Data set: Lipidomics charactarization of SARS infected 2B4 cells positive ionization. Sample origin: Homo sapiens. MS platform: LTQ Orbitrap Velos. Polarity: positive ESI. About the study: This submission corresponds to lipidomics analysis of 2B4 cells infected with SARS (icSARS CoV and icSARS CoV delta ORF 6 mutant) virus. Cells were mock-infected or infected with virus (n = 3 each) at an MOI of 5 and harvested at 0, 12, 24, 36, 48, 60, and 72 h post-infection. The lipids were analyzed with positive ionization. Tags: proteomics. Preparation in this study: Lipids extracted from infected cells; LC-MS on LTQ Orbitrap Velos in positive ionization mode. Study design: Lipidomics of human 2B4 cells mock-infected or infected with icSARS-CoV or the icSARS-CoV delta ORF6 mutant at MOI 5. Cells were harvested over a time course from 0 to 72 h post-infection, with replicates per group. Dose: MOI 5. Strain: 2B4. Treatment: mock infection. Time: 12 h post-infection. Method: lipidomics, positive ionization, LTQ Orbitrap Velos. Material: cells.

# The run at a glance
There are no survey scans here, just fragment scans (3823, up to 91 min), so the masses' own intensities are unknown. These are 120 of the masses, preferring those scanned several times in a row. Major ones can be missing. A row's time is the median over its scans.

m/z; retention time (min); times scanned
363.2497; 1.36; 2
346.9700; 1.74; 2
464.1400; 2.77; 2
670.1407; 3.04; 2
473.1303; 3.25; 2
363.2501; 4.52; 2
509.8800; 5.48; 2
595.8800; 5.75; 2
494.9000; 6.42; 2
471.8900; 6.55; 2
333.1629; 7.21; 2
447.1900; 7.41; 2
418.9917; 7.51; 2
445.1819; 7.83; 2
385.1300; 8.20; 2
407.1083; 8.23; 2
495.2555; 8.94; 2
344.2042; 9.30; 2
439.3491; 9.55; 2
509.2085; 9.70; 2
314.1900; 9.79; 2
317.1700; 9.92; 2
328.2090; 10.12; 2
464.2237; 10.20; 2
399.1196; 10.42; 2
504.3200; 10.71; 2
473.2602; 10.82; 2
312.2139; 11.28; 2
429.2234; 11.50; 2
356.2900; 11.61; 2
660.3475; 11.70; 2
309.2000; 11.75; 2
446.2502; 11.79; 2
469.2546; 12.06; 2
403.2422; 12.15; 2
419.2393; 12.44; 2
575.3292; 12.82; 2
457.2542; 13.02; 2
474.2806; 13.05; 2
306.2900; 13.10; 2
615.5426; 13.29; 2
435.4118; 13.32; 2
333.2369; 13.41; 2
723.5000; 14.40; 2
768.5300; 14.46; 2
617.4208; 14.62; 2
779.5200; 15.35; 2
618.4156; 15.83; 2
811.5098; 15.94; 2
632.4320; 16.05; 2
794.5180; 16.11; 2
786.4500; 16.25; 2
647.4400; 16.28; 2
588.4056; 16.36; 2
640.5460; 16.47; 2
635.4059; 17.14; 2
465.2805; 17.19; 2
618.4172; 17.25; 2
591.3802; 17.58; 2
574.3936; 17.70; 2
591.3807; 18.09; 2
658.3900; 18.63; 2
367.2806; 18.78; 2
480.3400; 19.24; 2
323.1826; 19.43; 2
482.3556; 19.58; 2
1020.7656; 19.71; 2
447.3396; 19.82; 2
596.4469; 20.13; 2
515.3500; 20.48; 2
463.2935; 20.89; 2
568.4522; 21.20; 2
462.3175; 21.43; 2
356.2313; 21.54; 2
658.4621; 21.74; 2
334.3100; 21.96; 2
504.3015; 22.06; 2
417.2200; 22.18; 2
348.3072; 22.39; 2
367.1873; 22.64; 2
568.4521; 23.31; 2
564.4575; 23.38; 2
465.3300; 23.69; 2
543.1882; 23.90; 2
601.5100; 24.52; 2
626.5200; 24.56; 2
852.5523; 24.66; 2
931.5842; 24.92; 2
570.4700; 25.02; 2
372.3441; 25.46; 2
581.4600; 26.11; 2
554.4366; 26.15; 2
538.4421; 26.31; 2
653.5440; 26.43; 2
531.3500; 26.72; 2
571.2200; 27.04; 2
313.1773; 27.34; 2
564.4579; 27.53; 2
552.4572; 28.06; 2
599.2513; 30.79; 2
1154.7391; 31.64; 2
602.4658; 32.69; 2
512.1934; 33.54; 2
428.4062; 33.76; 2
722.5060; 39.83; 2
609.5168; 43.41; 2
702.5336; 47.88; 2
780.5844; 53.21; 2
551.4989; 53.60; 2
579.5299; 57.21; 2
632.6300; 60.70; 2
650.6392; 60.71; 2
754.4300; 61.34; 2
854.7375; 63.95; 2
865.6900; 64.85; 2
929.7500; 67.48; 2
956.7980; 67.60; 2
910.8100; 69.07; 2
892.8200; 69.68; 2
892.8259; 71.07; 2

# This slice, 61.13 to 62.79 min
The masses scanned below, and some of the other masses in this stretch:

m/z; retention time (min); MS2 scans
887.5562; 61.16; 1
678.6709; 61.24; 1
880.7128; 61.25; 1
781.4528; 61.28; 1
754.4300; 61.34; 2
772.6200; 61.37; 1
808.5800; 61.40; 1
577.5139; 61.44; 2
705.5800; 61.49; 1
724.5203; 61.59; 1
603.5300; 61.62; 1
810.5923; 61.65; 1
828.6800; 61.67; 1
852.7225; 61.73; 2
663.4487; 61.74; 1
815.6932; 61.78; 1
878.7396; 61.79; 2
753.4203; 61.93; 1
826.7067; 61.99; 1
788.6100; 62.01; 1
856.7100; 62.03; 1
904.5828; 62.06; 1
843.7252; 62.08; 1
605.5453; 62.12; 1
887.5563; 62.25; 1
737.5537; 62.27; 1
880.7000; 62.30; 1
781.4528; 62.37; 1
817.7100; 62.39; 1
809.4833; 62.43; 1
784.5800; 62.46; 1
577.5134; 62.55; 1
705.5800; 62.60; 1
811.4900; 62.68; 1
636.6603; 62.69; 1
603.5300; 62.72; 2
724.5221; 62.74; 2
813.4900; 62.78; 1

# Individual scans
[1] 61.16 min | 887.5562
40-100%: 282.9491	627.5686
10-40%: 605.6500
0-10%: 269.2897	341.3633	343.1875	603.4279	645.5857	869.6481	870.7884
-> Likely formula C45H85O13P ([M+Na]+, ion C45H85NaO13P+). (p = 0.93). Likely class: Glycerophospholipids. This scan alone may not settle the call.
Fragment ions: m/z 627.5686 C42H75O3+

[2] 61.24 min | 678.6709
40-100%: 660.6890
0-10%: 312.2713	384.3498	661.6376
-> The ion is C44H88NO3+. This scan alone may not settle the call. Much of the strong signal is not assigned to this ion.

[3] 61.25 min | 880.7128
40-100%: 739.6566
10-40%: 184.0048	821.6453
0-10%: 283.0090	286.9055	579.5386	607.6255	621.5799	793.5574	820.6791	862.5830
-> Ion formula probably C52H99NO7P+. This scan alone may not settle the call. (p = 0.77).
Fragment ions: m/z 739.6566 C49H87O4+

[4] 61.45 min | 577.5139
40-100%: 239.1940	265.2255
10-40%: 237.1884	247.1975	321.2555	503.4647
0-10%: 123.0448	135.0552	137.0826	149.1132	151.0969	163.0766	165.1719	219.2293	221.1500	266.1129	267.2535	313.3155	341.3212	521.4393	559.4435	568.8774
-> The ion is C37H69O4+. This scan alone may not settle the call.

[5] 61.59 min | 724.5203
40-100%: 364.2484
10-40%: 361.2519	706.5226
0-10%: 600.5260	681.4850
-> Ion formula probably C41H75NO7P+. (p = 0.88) Likely class: Glycerophospholipids. This scan alone may not settle the call.

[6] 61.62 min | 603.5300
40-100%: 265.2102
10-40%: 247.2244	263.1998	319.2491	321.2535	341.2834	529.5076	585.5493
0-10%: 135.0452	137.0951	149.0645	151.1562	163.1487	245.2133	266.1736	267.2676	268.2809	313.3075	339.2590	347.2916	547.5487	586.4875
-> Ion formula probably C39H71O4+.

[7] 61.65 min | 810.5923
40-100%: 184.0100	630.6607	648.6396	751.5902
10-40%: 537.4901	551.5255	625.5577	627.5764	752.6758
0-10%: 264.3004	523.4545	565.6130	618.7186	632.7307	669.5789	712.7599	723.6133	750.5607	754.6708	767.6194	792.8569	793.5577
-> Ion formula probably C46H85NO8P+.

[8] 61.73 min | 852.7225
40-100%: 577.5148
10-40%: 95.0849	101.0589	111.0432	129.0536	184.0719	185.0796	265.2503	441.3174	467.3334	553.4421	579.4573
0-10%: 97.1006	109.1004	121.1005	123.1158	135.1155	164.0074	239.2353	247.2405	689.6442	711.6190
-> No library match. No confident formula. Small ions: 129.0536 C6H9O3+, 121.1005 C9H13+, 111.0432 C6H7O2+, 109.1004 C8H13+, 101.0589 C5H9O2+, 95.0849 C7H11+.

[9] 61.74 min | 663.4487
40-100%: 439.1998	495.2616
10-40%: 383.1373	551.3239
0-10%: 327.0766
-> Likely Tris(2,4-di-tert-butylphenyl)phosphate, CC(C)(C)c1ccc(OP(=O)(Oc2ccc(C(C)(C)C)cc2C(C)(C)C)Oc2ccc(C(C)(C)C)cc2C(C)(C)C)c(C(C)(C)C)c1 or a close isomer (C42H63O4P, [M+H]+). (p = 0.83). Likely class: Organic phosphoric acids and derivatives.
Possible structures for C42H63O4P [M+H]+ (probability): Tris(2,4-di-tert-butylphenyl)phosphate, CC(C)(C)c1ccc(OP(=O)(Oc2ccc(C(C)(C)C)cc2C(C)(C)C)Oc2ccc(C(C)(C)C)cc2C(C)(C)C)c(C(C)(C)C)c1 (0.43); tris(3,5-ditert-butylphenyl) phosphate, CC(C)(C)c1cc(OP(=O)(Oc2cc(C(C)(C)C)cc(C(C)(C)C)c2)Oc2cc(C(C)(C)C)cc(C(C)(C)C)c2)cc(C(C)(C)C)c1 (0.03); other (0.54)
Fragment ions: m/z 383.1373 C22H24O4P+; m/z 439.1998 C26H32O4P+; m/z 495.2616 C30H40O4P+; m/z 551.3239 C34H48O4P+

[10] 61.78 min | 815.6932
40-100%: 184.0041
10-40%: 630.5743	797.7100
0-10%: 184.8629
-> Ion formula probably C47H96N2O6P+. This scan alone may not settle the call.

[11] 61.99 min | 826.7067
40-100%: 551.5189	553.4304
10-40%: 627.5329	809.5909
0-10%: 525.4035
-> The ion is C49H96NO8+. This scan alone may not settle the call. Much of the strong signal is not assigned to this ion.

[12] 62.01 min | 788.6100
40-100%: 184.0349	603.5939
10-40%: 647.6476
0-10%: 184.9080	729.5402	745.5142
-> Likely formula C44H86NO8P ([M+H]+, ion C44H87NO8P+). This scan alone may not settle the call. (p = 0.88).
Fragment ions: m/z 184.0349 C4H11NO5P+

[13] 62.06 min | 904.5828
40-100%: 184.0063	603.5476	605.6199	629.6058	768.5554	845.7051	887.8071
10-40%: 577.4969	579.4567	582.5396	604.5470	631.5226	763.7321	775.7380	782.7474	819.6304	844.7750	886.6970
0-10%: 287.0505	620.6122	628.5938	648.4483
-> Ion formula probably C47H87NO13P+. (p = 0.53).
Fragment ions: m/z 287.0505 C8H16O9P+; m/z 577.4969 C33H69O7+; m/z 579.4567 C35H63O6+; m/z 582.5396 C36H72NO4+; m/z 604.5470 C35H74NO6+; m/z 605.6199 C41H81O2+; m/z 631.5226 C40H71O5+; m/z 768.5554 C43H78NO10+

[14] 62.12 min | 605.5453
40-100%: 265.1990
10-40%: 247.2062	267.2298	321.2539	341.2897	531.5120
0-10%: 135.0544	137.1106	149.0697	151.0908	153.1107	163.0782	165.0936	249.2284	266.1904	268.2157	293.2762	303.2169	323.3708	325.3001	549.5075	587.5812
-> The ion is C39H73O4+. This scan alone may not settle the call.

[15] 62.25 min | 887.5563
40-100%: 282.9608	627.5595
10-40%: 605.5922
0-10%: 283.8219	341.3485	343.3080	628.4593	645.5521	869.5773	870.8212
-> Likely formula C45H85O13P ([M+Na]+, ion C45H85NaO13P+). (p = 0.82) Likely class: Glycerophospholipids. This scan alone may not settle the call.

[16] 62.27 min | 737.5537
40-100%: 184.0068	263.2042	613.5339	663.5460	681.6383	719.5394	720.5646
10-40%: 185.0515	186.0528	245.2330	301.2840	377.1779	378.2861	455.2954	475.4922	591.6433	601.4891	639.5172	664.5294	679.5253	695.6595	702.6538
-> Ion formula probably C42H78N2O6P+. This scan alone may not settle the call.

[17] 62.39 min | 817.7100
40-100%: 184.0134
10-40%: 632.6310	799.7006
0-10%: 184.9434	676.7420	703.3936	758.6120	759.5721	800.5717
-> The ion is C47H98N2O6P+. This scan alone may not settle the call.

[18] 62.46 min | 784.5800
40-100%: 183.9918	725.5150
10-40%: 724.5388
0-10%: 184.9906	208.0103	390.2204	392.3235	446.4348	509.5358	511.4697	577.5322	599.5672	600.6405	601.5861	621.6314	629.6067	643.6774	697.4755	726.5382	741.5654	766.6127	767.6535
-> Ion formula probably C44H83NO8P+. This scan alone may not settle the call.

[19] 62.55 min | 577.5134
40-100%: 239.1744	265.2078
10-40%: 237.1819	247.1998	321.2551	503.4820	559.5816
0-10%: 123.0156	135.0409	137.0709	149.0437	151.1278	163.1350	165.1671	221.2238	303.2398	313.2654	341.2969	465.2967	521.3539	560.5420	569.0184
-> The ion is C37H69O4+. This scan alone may not settle the call.

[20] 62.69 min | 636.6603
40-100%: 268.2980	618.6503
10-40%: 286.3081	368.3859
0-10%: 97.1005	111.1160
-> [M+H]+ of C42H85NO2; a weak lead is N-[(2S,3R)-3-hydroxyoctadecan-2-yl]tetracosanamide, CCCCCCCCCCCCCCCCCCCCCCCC(=O)NC(C)C(O)CCCCCCCCCCCCCCC or something close to it. (p = 0.53).
Fragment ions: m/z 268.2980 C18H38N+; m/z 286.3081 C18H40NO+; m/z 368.3859 C24H50NO+; m/z 618.6503 C42H84NO+ (loss of H2O)

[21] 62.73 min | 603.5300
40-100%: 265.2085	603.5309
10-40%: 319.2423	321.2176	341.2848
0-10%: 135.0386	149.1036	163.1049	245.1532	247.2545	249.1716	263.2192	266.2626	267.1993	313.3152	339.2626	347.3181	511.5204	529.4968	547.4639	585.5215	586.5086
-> Ion formula probably C39H71O4+.

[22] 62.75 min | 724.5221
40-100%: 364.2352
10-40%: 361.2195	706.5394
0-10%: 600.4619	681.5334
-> The ion is C41H75NO7P+. (p = 0.97) Likely class: Glycerophospholipids. This scan alone may not settle the call.

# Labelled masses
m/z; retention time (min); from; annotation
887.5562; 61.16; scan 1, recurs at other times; probably C45H85O13P [M+Na]+ (perhaps background, or a peak's tail)
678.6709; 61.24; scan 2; probably C44H88NO3+ (the spectrum may be mixed)
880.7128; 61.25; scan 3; tentatively C52H99NO7P+
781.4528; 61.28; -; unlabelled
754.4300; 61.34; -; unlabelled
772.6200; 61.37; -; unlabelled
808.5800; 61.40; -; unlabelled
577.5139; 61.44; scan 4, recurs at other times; probably C37H69O4+ (perhaps background, or a peak's tail)
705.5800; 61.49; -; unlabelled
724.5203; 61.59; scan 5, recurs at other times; tentatively C41H75NO7P+ (perhaps background, or a peak's tail)
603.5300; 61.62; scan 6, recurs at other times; tentatively C39H71O4+ (perhaps background, or a peak's tail)
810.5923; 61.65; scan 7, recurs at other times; tentatively C46H85NO8P+ (perhaps background, or a peak's tail)
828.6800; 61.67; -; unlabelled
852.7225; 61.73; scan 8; unlabelled
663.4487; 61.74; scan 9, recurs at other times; likely Tris(2,4-di-tert-butylphenyl)phosphate or an isomer, C42H63O4P [M+H]+, usually a lab contaminant (perhaps background, or a peak's tail)
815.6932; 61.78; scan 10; tentatively C47H96N2O6P+
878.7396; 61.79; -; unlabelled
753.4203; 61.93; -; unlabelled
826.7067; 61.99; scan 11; probably C49H96NO8+ (the spectrum may be mixed)
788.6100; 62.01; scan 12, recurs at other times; probably C44H86NO8P [M+H]+ (perhaps background, or a peak's tail)
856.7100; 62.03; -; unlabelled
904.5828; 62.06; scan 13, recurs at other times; tentatively C47H87NO13P+ (perhaps background, or a peak's tail)
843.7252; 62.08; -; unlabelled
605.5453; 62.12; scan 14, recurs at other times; probably C39H73O4+ (perhaps background, or a peak's tail)
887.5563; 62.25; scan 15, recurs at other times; probably C45H85O13P [M+Na]+ (perhaps background, or a peak's tail)
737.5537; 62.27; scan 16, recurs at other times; tentatively C42H78N2O6P+ (perhaps background, or a peak's tail)
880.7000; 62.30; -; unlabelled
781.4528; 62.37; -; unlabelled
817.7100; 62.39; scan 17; probably C47H98N2O6P+
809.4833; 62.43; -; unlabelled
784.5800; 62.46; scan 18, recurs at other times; tentatively C44H83NO8P+ (perhaps background, or a peak's tail)
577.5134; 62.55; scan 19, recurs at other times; probably C37H69O4+ (perhaps background, or a peak's tail)
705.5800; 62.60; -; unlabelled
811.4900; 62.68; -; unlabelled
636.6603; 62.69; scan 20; tentatively N-[(2S,3R)-3-hydroxyoctadecan-2-yl]tetracosanamide or an isomer, C42H85NO2 [M+H]+
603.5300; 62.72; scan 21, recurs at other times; tentatively C39H71O4+ (perhaps background, or a peak's tail)
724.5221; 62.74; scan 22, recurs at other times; probably C41H75NO7P+ (perhaps background, or a peak's tail)
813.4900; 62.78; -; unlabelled